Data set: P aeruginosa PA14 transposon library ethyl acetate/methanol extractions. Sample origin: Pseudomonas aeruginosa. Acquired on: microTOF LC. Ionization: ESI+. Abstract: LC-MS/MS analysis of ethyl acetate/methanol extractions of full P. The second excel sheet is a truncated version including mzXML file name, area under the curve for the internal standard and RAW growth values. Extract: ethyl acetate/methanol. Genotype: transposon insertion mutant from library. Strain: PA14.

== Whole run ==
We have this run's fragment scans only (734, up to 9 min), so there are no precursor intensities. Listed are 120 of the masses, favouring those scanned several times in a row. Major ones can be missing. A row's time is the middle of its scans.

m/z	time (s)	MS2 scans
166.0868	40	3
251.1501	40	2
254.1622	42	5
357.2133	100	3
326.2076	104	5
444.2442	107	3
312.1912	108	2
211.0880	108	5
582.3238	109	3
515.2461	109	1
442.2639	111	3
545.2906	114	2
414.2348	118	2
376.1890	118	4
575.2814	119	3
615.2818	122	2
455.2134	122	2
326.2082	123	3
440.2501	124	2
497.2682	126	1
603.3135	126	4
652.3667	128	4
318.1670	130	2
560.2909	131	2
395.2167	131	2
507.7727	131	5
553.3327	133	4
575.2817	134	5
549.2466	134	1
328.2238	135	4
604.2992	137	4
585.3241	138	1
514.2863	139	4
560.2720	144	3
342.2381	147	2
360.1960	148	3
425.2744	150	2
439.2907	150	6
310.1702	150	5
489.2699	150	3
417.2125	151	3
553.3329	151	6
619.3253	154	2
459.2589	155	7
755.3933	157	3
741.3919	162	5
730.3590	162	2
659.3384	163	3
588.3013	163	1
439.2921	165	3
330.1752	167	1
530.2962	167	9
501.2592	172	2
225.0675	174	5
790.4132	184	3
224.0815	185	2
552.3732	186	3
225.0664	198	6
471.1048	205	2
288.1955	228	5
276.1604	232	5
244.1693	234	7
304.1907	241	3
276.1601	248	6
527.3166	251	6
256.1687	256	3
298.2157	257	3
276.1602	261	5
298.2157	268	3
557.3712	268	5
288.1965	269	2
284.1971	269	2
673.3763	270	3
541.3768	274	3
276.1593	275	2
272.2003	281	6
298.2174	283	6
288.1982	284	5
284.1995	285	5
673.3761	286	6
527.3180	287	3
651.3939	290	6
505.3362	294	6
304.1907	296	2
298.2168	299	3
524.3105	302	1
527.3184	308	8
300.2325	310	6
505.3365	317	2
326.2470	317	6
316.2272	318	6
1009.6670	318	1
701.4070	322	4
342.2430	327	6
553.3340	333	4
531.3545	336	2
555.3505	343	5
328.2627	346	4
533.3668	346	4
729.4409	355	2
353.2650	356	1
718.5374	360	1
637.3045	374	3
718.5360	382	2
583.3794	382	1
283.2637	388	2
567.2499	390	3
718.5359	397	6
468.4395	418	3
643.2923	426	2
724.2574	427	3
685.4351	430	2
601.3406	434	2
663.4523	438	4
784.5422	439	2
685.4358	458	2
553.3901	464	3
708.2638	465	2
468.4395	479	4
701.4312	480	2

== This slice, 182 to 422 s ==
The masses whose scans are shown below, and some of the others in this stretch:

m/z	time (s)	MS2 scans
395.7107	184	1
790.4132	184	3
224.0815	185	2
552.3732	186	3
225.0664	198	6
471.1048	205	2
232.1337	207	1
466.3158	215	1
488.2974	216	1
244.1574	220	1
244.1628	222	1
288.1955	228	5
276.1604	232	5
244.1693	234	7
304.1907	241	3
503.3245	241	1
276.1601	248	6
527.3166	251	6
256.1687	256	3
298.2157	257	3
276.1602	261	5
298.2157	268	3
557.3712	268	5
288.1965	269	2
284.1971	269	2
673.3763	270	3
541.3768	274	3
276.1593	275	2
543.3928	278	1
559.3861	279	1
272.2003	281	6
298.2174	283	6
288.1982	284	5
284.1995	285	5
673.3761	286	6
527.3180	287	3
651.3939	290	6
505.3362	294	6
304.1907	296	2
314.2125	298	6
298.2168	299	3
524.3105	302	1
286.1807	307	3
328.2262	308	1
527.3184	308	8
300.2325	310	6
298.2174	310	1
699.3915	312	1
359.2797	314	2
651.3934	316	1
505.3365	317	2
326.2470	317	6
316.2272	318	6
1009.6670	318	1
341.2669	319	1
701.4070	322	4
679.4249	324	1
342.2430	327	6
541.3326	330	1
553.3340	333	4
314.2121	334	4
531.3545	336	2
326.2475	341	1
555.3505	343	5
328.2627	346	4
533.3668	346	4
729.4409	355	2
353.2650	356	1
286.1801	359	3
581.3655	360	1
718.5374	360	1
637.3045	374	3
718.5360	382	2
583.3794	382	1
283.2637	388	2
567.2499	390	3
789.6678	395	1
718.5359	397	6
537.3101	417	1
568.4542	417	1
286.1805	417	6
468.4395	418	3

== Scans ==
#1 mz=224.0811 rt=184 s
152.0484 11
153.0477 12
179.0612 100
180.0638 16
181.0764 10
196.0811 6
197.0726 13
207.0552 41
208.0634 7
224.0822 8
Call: Likely phenazine-1-carboxamide, NC(=O)c1cccc2nc3ccccc3nc12 (C13H9N3O, [M+H]+). A better scan would help confirm this. Confidence 0.80.
Candidates for C13H9N3O [M+H]+, with the chance of each: phenazine-1-carboxamide, NC(=O)c1cccc2nc3ccccc3nc12, p=80%; something else, p=20%
Assigned peaks: 224.0822: precursor; 207.0552: C13H7N2O+ loss of NH3; 197.0726: C12H9N2O+ loss of HCN; 181.0764: C12H9N2+ loss of HNCO; 179.0612: C12H7N2+ loss of CH3NO; 152.0484: C11H6N+ loss of C2H4N2O

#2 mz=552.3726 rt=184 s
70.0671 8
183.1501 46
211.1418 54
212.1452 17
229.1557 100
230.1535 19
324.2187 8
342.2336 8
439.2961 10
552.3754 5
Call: Best ion formula, uncertain: C28H50N5O6+. A better scan would help confirm this. Confidence 0.69.
Assigned peaks: 552.3754: precursor; 342.2336: C12H32N5O6+; 324.2187: C18H30NO4+; 230.1535: C15H20NO+; 229.1557: C11H21N2O3+; 183.1501: C10H19N2O+

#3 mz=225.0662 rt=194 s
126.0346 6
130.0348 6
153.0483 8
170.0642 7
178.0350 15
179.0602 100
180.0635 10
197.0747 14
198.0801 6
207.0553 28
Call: Likely phenazine-1-carboxylic acid, O=C(O)c1cccc2nc3ccccc3nc12 (C13H8N2O2, [M+H]+). A better scan would help confirm this. Confidence 0.72.
Candidates for C13H8N2O2 [M+H]+, with the chance of each: phenazine-1-carboxylic acid, O=C(O)c1cccc2nc3ccccc3nc12, p=72%; something else, p=28%
Assigned peaks: 207.0553: C13H7N2O+ loss of H2O; 179.0602: C12H7N2+ loss of CH2O2

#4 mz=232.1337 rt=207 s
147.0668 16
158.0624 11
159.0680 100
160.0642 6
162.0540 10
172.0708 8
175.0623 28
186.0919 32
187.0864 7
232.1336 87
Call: C14H18NO2+; most likely C14H17NO2 as [M+H]+. No structure assigned. Confidence 0.91. Class: Quinolines and derivatives.
Candidates for C14H17NO2 [M+H]+, with the chance of each: 1-hydroxy-2-pentylquinolin-4-one, CCCCCc1cc(=O)c2ccccc2n1O, p=38%; something else, p=62%
Assigned peaks: 232.1336: precursor; 186.0919: C12H12NO+ loss of C2H6O; 162.0540: C9H8NO2+ loss of C5H10

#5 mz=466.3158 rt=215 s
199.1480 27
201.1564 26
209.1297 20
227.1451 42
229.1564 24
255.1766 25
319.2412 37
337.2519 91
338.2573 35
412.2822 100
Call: Likely glycocholic acid, CC(CCC(=O)NCC(=O)O)C1CCC2C3C(O)CC4CC(O)CCC4(C)C3CC(O)C12C (C26H43NO6, [M+H]+). Confidence 0.83. Class: Steroids and steroid derivatives.
Candidates for C26H43NO6 [M+H]+, with the chance of each: glycocholic acid, CC(CCC(=O)NCC(=O)O)C1CCC2C3C(O)CC4CC(O)CCC4(C)C3CC(O)C12C, p=83%; something else, p=17%
Assigned peaks: 412.2822: C26H38NO3+ loss of 3 H2O; 337.2519: C24H33O+; 319.2412: C24H31+; 255.1766: C18H23O+; 229.1564: C16H21O+; 227.1451: C16H19O+; 199.1480: C15H19+

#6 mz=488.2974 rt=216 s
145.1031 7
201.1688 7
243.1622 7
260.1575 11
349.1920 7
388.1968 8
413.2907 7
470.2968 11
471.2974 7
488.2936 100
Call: Comes out with scan 5, and together they fit one molecule, C26H43NO6, as [M+H]+ there and [M+Na]+ here. That would make the ion C26H43NNaO6+.

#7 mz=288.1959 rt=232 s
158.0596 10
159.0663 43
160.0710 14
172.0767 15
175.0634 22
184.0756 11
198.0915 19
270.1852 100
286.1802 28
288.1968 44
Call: Best ion formula, uncertain: C18H26NO2+. A better scan would help confirm this. Confidence 0.52.
Assigned peaks: 288.1968: precursor; 270.1852: C18H24NO+ loss of H2O; 172.0767: C11H10NO+; 158.0596: C10H8NO+

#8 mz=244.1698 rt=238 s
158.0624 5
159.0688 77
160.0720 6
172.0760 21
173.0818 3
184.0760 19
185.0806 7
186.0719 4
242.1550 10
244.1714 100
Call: C16H21NO, seen as [M+H]+; assigned to HHQ, CCCCCCCc1cc(=O)c2ccccc2[nH]1. Confidence 0.96. Class: Quinolines and derivatives.
Candidates for C16H21NO [M+H]+, with the chance of each: HHQ, CCCCCCCc1cc(=O)c2ccccc2[nH]1, p=96%; something else, p=4%
Assigned peaks: 244.1714: precursor; 172.0760: C11H10NO+ (*CCc1cc(=O)c2ccccc2[nH]1)

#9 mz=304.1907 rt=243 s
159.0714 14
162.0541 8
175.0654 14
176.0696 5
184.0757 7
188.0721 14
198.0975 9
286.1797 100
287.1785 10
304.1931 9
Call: Best ion formula, uncertain: C18H26NO3+. Confidence 0.74.
Assigned peaks: 304.1931: precursor; 286.1797: C18H24NO2+ loss of H2O; 188.0721: C11H10NO2+; 162.0541: C9H8NO2+

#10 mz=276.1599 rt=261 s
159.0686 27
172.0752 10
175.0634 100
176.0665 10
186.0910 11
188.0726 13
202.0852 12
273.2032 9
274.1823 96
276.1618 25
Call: C16H22NO3+; most likely C16H21NO3 as [M+H]+. No structure assigned. Confidence 0.89.
Candidates, with the chance of each: 2-heptyl-1,3-dihydroxyquinolin-4-one, CCCCCCCc1c(O)c(=O)c2ccccc2n1O as [M+H]+, p=14%; 1-hydroxy-2-(7-hydroxyheptyl)quinolin-1-ium-4-ol, OCCCCCCCc1cc(O)c2ccccc2[n+]1O as [M+H]+, p=11%; 3-hydroxy-2-(7-hydroxyheptyl)-1H-quinolin-4-one, OCCCCCCCc1nc2ccccc2c(O)c1O as [M+H]+ (in silico), p=11%; something else, p=64%
Assigned peaks: 276.1618: precursor; 202.0852: C12H12NO2+ loss of C4H10O; 188.0726: C11H10NO2+ loss of C5H12O; 186.0910: C12H12NO+ loss of C4H10O2; 172.0752: C11H10NO+

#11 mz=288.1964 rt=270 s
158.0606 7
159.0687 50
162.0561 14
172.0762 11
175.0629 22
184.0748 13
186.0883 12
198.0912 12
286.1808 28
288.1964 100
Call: The ion is C18H26NO2+. Confidence 1.00.
Assigned peaks: 288.1964: precursor; 172.0762: C11H10NO+; 162.0561: C9H8NO2+; 158.0606: C10H8NO+

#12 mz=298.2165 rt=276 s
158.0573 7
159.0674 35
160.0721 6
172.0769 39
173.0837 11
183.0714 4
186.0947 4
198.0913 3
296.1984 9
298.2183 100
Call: Tentatively CCCCCCCCC=CCc1cc(=O)c2ccccc2[nH]1 or a related isomer (C20H27NO, [M+H]+). Confidence 0.51. Class: Quinolines and derivatives.
Assigned peaks: 298.2183: precursor; 198.0913: C13H12NO+; 172.0769: C11H10NO+

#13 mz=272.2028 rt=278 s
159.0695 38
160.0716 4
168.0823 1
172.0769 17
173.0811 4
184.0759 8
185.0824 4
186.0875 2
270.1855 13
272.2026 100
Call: [M+H]+ of C18H25NO; probably 2-Nonylquinolin-4(1h)-One, CCCCCCCCCc1cc(=O)c2ccccc2[nH]1 or a near isomer. Confidence 0.83.
Candidates for C18H25NO [M+H]+, with the chance of each: 2-Nonylquinolin-4(1h)-One, CCCCCCCCCc1cc(=O)c2ccccc2[nH]1, p=33%; 3-methyl-2-octyl-1H-quinolin-4-one, CCCCCCCCc1[nH]c2ccccc2c(=O)c1C, p=4%; something else, p=63%
Assigned peaks: 272.2026: precursor; 172.0769: C11H10NO+

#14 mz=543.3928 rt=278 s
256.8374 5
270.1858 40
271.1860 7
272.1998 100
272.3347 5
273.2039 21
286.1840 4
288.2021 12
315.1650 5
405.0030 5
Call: Elutes with scan 13, and the two masses fit one molecule, C18H25NO, as [M+H]+ there and [2M+H]+ here. So this ion is probably C36H51N2O2+.
Assigned peaks: 272.1998: C18H26NO+; 270.1858: C18H24NO+

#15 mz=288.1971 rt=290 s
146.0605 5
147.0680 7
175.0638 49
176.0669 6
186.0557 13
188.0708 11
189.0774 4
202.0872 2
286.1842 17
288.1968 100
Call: The ion is C18H26NO2+. Confidence 1.00.
Assigned peaks: 288.1968: precursor; 202.0872: C12H12NO2+ loss of C6H14; 188.0708: C11H10NO2+; 146.0605: C9H8NO+

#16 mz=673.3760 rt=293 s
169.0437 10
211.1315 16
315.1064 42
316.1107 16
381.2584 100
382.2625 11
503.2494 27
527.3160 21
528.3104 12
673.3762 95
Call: Tentatively Rha-Rha-C10-C10, CCCCCCCC(CC(=O)O)OC(=O)CC(CCCCCCC)OC1OC(C)C(O)C(O)C1OC1OC(C)C(O)C(O)C1O or a related isomer (C32H58O13, [M+Na]+). Confidence 0.63.
Assigned peaks: 673.3762: precursor; 527.3160: C26H48NaO9+; 381.2584: C20H38NaO5+

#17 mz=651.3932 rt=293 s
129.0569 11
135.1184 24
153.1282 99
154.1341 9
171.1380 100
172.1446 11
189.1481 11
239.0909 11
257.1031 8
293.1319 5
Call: Appears at about the same time as scan 16, and together they fit one molecule, C32H58O13, as [M+Na]+ there and [M+H]+ here. So this ion is probably C32H59O13+.
Assigned peaks: 293.1319: C23H17+; 257.1031: C12H17O6+; 239.0909: C12H15O5+; 189.1481: C10H21O3+; 171.1380: C10H19O2+; 153.1282: C10H17O+; 135.1184: C10H15+

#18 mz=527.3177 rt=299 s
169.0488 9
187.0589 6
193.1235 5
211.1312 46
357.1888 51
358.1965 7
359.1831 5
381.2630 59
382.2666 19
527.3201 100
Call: [M+Na]+ of C26H48O9; probably Rha-C10-C10, CCCCCCCC(CC(=O)O)OC(=O)CC(CCCCCCC)OC1OC(C)C(O)C(O)C1O or a near isomer. Confidence 0.78. Class: Fatty Acyls.
Assigned peaks: 527.3201: precursor; 193.1235: C12H17O2+

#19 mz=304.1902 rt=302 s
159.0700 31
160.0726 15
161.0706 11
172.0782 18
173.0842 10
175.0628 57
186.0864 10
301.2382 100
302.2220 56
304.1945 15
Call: The ion is C18H26NO3+. Some main peaks are unassigned, so the spectrum may be mixed.

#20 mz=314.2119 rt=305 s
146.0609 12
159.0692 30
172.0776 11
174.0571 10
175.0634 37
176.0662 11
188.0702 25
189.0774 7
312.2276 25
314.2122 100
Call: C20H28NO2+; most likely C20H27NO2 as [M+H]+. No structure assigned. Confidence 0.71.
Candidates for C20H27NO2 [M+H]+, with the chance of each: 1-hydroxy-2-[(Z)-undec-4-enyl]quinolin-4-one, CCCCCCC=CCCCc1cc(=O)c2ccccc2n1O, p=7%; 1-methoxy-3-methyl-2-[(E)-non-2-enyl]quinolin-4-one, CCCCCCC=CCc1c(C)c(=O)c2ccccc2n1OC, p=5%; something else, p=88%
Assigned peaks: 314.2122: precursor; 188.0702: C11H10NO2+; 172.0776: C11H10NO+; 146.0609: C9H8NO+

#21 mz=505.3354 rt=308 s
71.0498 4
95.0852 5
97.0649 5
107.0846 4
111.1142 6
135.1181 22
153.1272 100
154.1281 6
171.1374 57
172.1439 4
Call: [M+H]+ of C26H48O9; probably Rha-C10-C10, CCCCCCCC(CC(=O)O)OC(=O)CC(CCCCCCC)OC1OC(C)C(O)C(O)C1O or a near isomer. Confidence 0.78.
Assigned peaks: 171.1374: C10H19O2+; 153.1272: C10H17O+; 135.1181: C10H15+; 107.0846: C8H11+; 97.0649: C6H9O+; 95.0852: C7H11+

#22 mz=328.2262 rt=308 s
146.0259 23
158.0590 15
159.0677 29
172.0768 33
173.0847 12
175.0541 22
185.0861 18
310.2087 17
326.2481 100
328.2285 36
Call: Best ion formula, uncertain: C21H30NO2+. A better scan would help confirm this.

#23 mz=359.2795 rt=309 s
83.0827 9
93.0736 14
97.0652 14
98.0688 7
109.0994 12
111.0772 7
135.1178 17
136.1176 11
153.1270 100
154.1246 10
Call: C20H39O5+; most likely C20H38O5 as [M+H]+. No structure assigned. Confidence 0.77.
Candidates for C20H38O5 [M+H]+, with the chance of each: 10-(10-hydroxydecanoyloxy)decanoic acid, O=C(O)CCCCCCCCCOC(=O)CCCCCCCCCO (in silico), p=13%; 8-(7-carboxy-5,5-dimethylheptoxy)-4,4-dimethyloctanoic acid, CC(C)(CCCCOCCCCC(C)(C)CCC(=O)O)CCC(=O)O, p=7%; 3-hydroxydecanoyl 3-hydroxydecanoate, CCCCCCCC(O)CC(=O)OC(=O)CC(O)CCCCCCC, p=3%; something else, p=77%
Assigned peaks: 153.1270: C10H17O+; 135.1178: C10H15+; 109.0994: C8H13+; 97.0652: C6H9O+

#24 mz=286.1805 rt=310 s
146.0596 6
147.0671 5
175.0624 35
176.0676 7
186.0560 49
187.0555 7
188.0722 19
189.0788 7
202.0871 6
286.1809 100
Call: Probably not a sample metabolite as such: calcium adduct ion, CaC15H29NNa+. Confidence 0.79.

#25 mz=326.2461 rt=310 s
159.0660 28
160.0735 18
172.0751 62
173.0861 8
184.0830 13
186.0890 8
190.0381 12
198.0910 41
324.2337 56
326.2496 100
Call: C22H32NO+; most likely C22H31NO as [M+H]+. No structure assigned. Confidence 0.94. Class: Quinolines and derivatives.
Assigned peaks: 326.2496: precursor; 198.0910: C13H12NO+; 172.0751: C11H10NO+

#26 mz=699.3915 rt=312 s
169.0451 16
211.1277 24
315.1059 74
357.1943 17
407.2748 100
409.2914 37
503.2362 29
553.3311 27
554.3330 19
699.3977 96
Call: Tentatively CCCCCCC=CCC(CC(=O)O)OC(=O)CC(CCCCCCC)OC1OC(C)C(O)C(O)C1OC1OC(C)C(O)C(O)C1O or a related isomer (C34H60O13, [M+Na]+). A better scan would help confirm this. Confidence 0.50.
Assigned peaks: 699.3977: precursor; 553.3311: C28H50NaO9+; 357.1943: C18H29O7+; 169.0451: C6H10NaO4+

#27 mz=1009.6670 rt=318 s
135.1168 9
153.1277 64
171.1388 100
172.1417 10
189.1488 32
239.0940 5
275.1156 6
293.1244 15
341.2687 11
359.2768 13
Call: Best ion formula, uncertain: C52H97O18+. Confidence 0.71.
Assigned peaks: 341.2687: C20H37O4+; 293.1244: C12H21O8+; 275.1156: C12H19O7+; 239.0940: C12H15O5+; 189.1488: C10H21O3+; 171.1388: C10H19O2+; 153.1277: C10H17O+; 135.1168: C10H15+

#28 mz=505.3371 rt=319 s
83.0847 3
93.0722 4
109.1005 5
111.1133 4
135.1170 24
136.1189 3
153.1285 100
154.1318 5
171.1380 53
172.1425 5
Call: [M+H]+ of C26H48O9; probably Rha-C10-C10, CCCCCCCC(CC(=O)O)OC(=O)CC(CCCCCCC)OC1OC(C)C(O)C(O)C1O or a near isomer. Confidence 0.79.
Assigned peaks: 171.1380: C10H19O2+; 153.1285: C10H17O+; 135.1170: C10H15+; 109.1005: C8H13+

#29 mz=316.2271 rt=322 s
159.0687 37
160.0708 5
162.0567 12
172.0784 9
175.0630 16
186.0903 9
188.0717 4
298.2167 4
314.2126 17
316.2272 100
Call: C20H30NO2+; most likely C20H29NO2 as [M+H]+. No structure assigned. Confidence 0.95.
Candidates for C20H29NO2 [M+H]+, with the chance of each: CCCCCCCCCCCc1cc(O)c2ccccc2[n+]1[O-] (in silico), p=13%; something else, p=87%
Assigned peaks: 316.2272: precursor; 298.2167: C20H28NO+ loss of H2O; 188.0717: C11H10NO2+; 186.0903: C12H12NO+; 162.0567: C9H8NO2+

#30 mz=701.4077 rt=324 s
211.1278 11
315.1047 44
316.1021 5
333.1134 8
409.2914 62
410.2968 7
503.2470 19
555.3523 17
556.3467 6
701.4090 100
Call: Tentatively CCCCCCCCCC(CC(=O)O)OC(=O)CC(CCCCCCC)OC1OC(C)C(O)C(O)C1OC1OC(C)C(O)C(O)C1O or a related isomer (C34H62O13, [M+Na]+). Confidence 0.52.
Candidates for C34H62O13 [M+Na]+, with the chance of each: CCCCCCCCCC(CC(=O)O)OC(=O)CC(CCCCCCC)OC1OC(C)C(O)C(O)C1OC1OC(C)C(O)C(O)C1O, p=38%; something else, p=62%

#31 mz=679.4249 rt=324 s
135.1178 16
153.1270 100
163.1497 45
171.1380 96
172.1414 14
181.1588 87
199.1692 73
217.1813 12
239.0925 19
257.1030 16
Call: Comes out with scan 30, and together they fit one molecule, C34H62O13, as [M+Na]+ there and [M+H]+ here. Without that clue: Tentatively CCCCCCCCCC(CC(=O)OC(CCCCCCC)CC(=O)O)OC1OC(C)C(O)C(O)C1OC1OC(C)C(O)C(O)C1O or a related isomer (C34H62O13, [M+H]+). Confidence 0.52.
Candidates for C34H62O13 [M+H]+, with the chance of each: CCCCCCCCCC(CC(=O)OC(CCCCCCC)CC(=O)O)OC1OC(C)C(O)C(O)C1OC1OC(C)C(O)C(O)C1O, p=18%; CCCCCCCCCC(CC(=O)O)OC(=O)CC(CCCCCCC)OC1OC(C)C(O)C(O)C1OC1OC(C)C(O)C(O)C1O, p=14%; something else, p=68%
Assigned peaks: 257.1030: C12H17O6+; 239.0925: C12H15O5+; 217.1813: C12H25O3+; 199.1692: C12H23O2+; 181.1588: C12H21O+; 171.1380: C10H19O2+; 163.1497: C12H19+; 153.1270: C10H17O+; 135.1178: C10H15+

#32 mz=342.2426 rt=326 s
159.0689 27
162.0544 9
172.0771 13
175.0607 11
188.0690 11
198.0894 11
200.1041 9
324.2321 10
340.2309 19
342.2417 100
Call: Best ion formula, uncertain: C22H32NO2+. Confidence 0.77.
Candidates for C22H31NO2 [M+H]+, with the chance of each: CCCCCCCCC=CCCCc1cc(=O)c2ccccc2n1O (in silico), p=12%; something else, p=88%
Assigned peaks: 342.2417: precursor; 324.2321: C22H30NO+ loss of H2O; 198.0894: C13H12NO+; 188.0690: C11H10NO2+; 172.0771: C11H10NO+; 162.0544: C9H8NO2+

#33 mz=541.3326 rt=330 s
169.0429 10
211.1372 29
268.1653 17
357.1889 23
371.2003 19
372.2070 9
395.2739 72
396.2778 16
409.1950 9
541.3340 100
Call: C27H50NaO9+; most likely C27H50O9 as [M+Na]+. No structure assigned. A better scan would help confirm this. Confidence 0.91.
Candidates for C27H50O9 [M+Na]+, with the chance of each: CCCCCCCCC(CC(=O)OC(CCCCCCC)CC(=O)O)OC1OC(C)C(O)C(O)C1O, p=6%; CCCCCCCCC(CC(=O)O)OC(=O)CC(CCCCCCC)OC1OC(C)C(O)C(O)C1O (in silico), p=5%; something else, p=89%
Assigned peaks: 541.3340: precursor; 395.2739: C21H40NaO5+; 371.2003: C17H32NaO7+

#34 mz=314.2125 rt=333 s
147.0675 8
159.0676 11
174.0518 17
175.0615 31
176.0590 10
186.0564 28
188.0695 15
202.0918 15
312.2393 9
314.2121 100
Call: C20H28NO2+; most likely C20H27NO2 as [M+H]+. No structure assigned. Confidence 0.79.
Candidates for C20H27NO2 [M+H]+, with the chance of each: 1-hydroxy-2-[(Z)-undec-4-enyl]quinolin-4-one, CCCCCCC=CCCCc1cc(=O)c2ccccc2n1O, p=31%; 1-methoxy-3-methyl-2-[(E)-non-2-enyl]quinolin-4-one, CCCCCCC=CCc1c(C)c(=O)c2ccccc2n1OC, p=13%; something else, p=56%
Assigned peaks: 314.2121: precursor; 188.0695: C11H10NO2+; 186.0564: C11H8NO2+

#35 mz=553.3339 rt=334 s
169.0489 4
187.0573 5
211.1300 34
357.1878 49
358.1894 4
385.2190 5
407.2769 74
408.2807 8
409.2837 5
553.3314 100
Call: C28H50NaO9+; most likely C28H50O9 as [M+Na]+. No structure assigned. Confidence 0.96. Class: Fatty Acyls.
Candidates for C28H50O9 [M+Na]+, with the chance of each: CCCCCCC=CCC(CC(=O)OC(CCCCCCC)CC(=O)O)OC1OC(C)C(O)C(O)C1O, p=12%; CCCCCCCC=CC(CC(=O)O)OC(=O)CC(CCCCCCC)OC1OC(C)C(O)C(O)C1O (in silico), p=11%; something else, p=77%
Assigned peaks: 553.3314: precursor; 407.2769: C22H40NaO5+; 211.1300: C10H20NaO3+; 187.0573: C6H12NaO5+

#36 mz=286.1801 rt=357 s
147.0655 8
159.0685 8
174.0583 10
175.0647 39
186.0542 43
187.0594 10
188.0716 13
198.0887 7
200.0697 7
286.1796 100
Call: C18H24NO2+; most likely C18H23NO2 as [M+H]+. No structure assigned. Confidence 0.91.
Assigned peaks: 286.1796: precursor; 200.0697: C12H10NO2+ loss of C6H14; 188.0716: C11H10NO2+ loss of C7H14; 186.0542: C11H8NO2+

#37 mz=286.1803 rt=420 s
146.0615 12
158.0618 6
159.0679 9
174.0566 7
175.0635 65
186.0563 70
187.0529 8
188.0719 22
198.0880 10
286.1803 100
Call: C18H24NO2+; most likely C18H23NO2 as [M+H]+. No structure assigned. Confidence 0.93. Class: Quinolines and derivatives.
Assigned peaks: 286.1803: precursor; 188.0719: C11H10NO2+ loss of C7H14; 186.0563: C11H8NO2+; 174.0566: C10H8NO2+; 158.0618: C10H8NO+; 146.0615: C9H8NO+

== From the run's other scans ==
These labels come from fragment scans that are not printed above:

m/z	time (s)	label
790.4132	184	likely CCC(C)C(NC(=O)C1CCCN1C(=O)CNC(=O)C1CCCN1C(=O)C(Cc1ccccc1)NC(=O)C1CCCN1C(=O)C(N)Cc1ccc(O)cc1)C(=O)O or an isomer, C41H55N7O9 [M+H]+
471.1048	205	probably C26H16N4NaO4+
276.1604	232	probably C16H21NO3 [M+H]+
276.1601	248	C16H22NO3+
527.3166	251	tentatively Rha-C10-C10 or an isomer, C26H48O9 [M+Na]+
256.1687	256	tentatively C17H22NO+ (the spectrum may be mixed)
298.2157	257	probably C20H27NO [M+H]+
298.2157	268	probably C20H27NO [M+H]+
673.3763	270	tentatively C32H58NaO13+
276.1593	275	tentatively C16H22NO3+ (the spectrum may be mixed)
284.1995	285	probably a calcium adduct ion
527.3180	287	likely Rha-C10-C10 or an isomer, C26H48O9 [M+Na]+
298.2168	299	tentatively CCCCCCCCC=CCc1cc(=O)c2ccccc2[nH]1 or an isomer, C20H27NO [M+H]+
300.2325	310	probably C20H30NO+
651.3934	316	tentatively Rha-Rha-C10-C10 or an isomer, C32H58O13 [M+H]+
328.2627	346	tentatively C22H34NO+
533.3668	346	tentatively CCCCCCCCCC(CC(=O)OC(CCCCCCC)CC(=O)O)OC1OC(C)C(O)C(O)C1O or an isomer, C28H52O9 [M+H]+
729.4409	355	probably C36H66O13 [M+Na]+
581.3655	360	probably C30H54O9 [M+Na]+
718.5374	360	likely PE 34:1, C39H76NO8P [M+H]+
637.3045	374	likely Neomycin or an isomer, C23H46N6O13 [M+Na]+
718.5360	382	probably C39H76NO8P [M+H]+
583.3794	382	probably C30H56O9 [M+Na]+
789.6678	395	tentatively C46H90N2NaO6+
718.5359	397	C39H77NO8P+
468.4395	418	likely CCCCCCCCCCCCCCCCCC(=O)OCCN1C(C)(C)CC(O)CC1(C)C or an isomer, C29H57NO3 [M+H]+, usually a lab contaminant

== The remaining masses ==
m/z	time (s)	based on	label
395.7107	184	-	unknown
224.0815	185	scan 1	likely phenazine-1-carboxamide, C13H9N3O [M+H]+
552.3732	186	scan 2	tentatively C28H50N5O6+
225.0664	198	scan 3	likely phenazine-1-carboxylic acid, C13H8N2O2 [M+H]+
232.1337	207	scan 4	probably C14H17NO2 [M+H]+
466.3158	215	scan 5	likely glycocholic acid, C26H43NO6 [M+H]+
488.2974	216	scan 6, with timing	probably [M+Na]+ of the molecule that gives 466.3158 (likely glycocholic acid)
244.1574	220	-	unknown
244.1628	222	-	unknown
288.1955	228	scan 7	tentatively C18H26NO2+
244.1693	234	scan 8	HHQ, C16H21NO [M+H]+
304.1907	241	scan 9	tentatively C18H26NO3+
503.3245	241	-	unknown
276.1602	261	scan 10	probably C16H21NO3 [M+H]+
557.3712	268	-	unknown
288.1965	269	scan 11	C18H26NO2+
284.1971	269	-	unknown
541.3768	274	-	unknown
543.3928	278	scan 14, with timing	probably [2M+H]+ of the molecule that gives 272.2003 (likely 2-Nonylquinolin-4(1h)-One or an isomer)
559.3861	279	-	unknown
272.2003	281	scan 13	likely 2-Nonylquinolin-4(1h)-One or an isomer, C18H25NO [M+H]+
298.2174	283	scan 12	tentatively CCCCCCCCC=CCc1cc(=O)c2ccccc2[nH]1 or an isomer, C20H27NO [M+H]+
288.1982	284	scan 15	C18H26NO2+
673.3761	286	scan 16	tentatively Rha-Rha-C10-C10 or an isomer, C32H58O13 [M+Na]+
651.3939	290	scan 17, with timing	probably [M+H]+ of the molecule that gives 673.3761 (tentatively Rha-Rha-C10-C10 or an isomer)
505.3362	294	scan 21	likely Rha-C10-C10 or an isomer, C26H48O9 [M+H]+
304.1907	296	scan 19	probably C18H26NO3+ (the spectrum may be mixed)
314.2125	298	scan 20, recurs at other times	probably C20H27NO2 [M+H]+ (perhaps background, or a peak's tail)
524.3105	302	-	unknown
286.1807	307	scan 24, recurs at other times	probably a calcium adduct ion (perhaps background, or a peak's tail)
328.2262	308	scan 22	tentatively C21H30NO2+
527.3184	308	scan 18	likely Rha-C10-C10 or an isomer, C26H48O9 [M+Na]+
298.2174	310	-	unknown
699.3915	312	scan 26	tentatively CCCCCCC=CCC(CC(=O)O)OC(=O)CC(CCCCCCC)OC1OC(C)C(O)C(O)C1OC1OC(C)C(O)C(O)C1O or an isomer, C34H60O13 [M+Na]+
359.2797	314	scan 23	probably C20H38O5 [M+H]+
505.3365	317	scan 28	likely Rha-C10-C10 or an isomer, C26H48O9 [M+H]+
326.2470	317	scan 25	probably C22H31NO [M+H]+
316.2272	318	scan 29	probably C20H29NO2 [M+H]+
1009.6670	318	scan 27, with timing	probably [2M+H]+ of the molecule that gives 505.3365 (likely Rha-C10-C10 or an isomer)
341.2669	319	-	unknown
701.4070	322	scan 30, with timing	tentatively CCCCCCCCCC(CC(=O)O)OC(=O)CC(CCCCCCC)OC1OC(C)C(O)C(O)C1OC1OC(C)C(O)C(O)C1O or an isomer, C34H62O13 [M+Na]+, though it may just be [M+Na]+ of the molecule that gives 679.4249 (C34H62O13)
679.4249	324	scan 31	tentatively CCCCCCCCCC(CC(=O)OC(CCCCCCC)CC(=O)O)OC1OC(C)C(O)C(O)C1OC1OC(C)C(O)C(O)C1O or an isomer, C34H62O13 [M+H]+
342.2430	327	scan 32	tentatively C22H32NO2+
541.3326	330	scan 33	probably C27H50O9 [M+Na]+
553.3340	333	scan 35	probably C28H50O9 [M+Na]+
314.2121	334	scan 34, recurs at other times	probably C20H27NO2 [M+H]+ (perhaps background, or a peak's tail)
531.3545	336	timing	probably [M+H]+ of the molecule that gives 553.3340 (C28H50O9)
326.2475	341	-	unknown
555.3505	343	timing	probably [M+Na]+ of the molecule that gives 533.3668 (C28H52O9)
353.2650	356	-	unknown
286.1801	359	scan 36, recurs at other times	probably C18H23NO2 [M+H]+ (perhaps background, or a peak's tail)
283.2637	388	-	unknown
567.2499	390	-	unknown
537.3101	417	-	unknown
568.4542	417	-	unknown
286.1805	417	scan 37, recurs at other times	probably C18H23NO2 [M+H]+ (perhaps background, or a peak's tail)

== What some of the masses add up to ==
- At 215 s, 2 masses probably come from one molecule, likely glycocholic acid (C26H43NO6): 466.3158 [M+H]+ and 488.2974 [M+Na]+.
- At 281 s, 2 masses probably come from one molecule, likely 2-Nonylquinolin-4(1h)-One or an isomer (C18H25NO): 272.2003 [M+H]+ and 543.3928 [2M+H]+.
- At 286 s, 2 masses probably come from one molecule, tentatively Rha-Rha-C10-C10 or an isomer (C32H58O13): 673.3761 [M+Na]+ and 651.3939 [M+H]+.
- At 317 s, 2 masses probably come from one molecule, likely Rha-C10-C10 or an isomer (C26H48O9): 505.3365 [M+H]+ and 1009.6670 [2M+H]+.
- At 333 s, 2 masses probably come from one molecule, C28H50O9: 553.3340 [M+Na]+ and 531.3545 [M+H]+.
- At 346 s, 2 masses probably come from one molecule, tentatively CCCCCCCCCC(CC(=O)OC(CCCCCCC)CC(=O)O)OC1OC(C)C(O)C(O)C1O or an isomer (C28H52O9): 533.3668 [M+H]+ and 555.3505 [M+Na]+.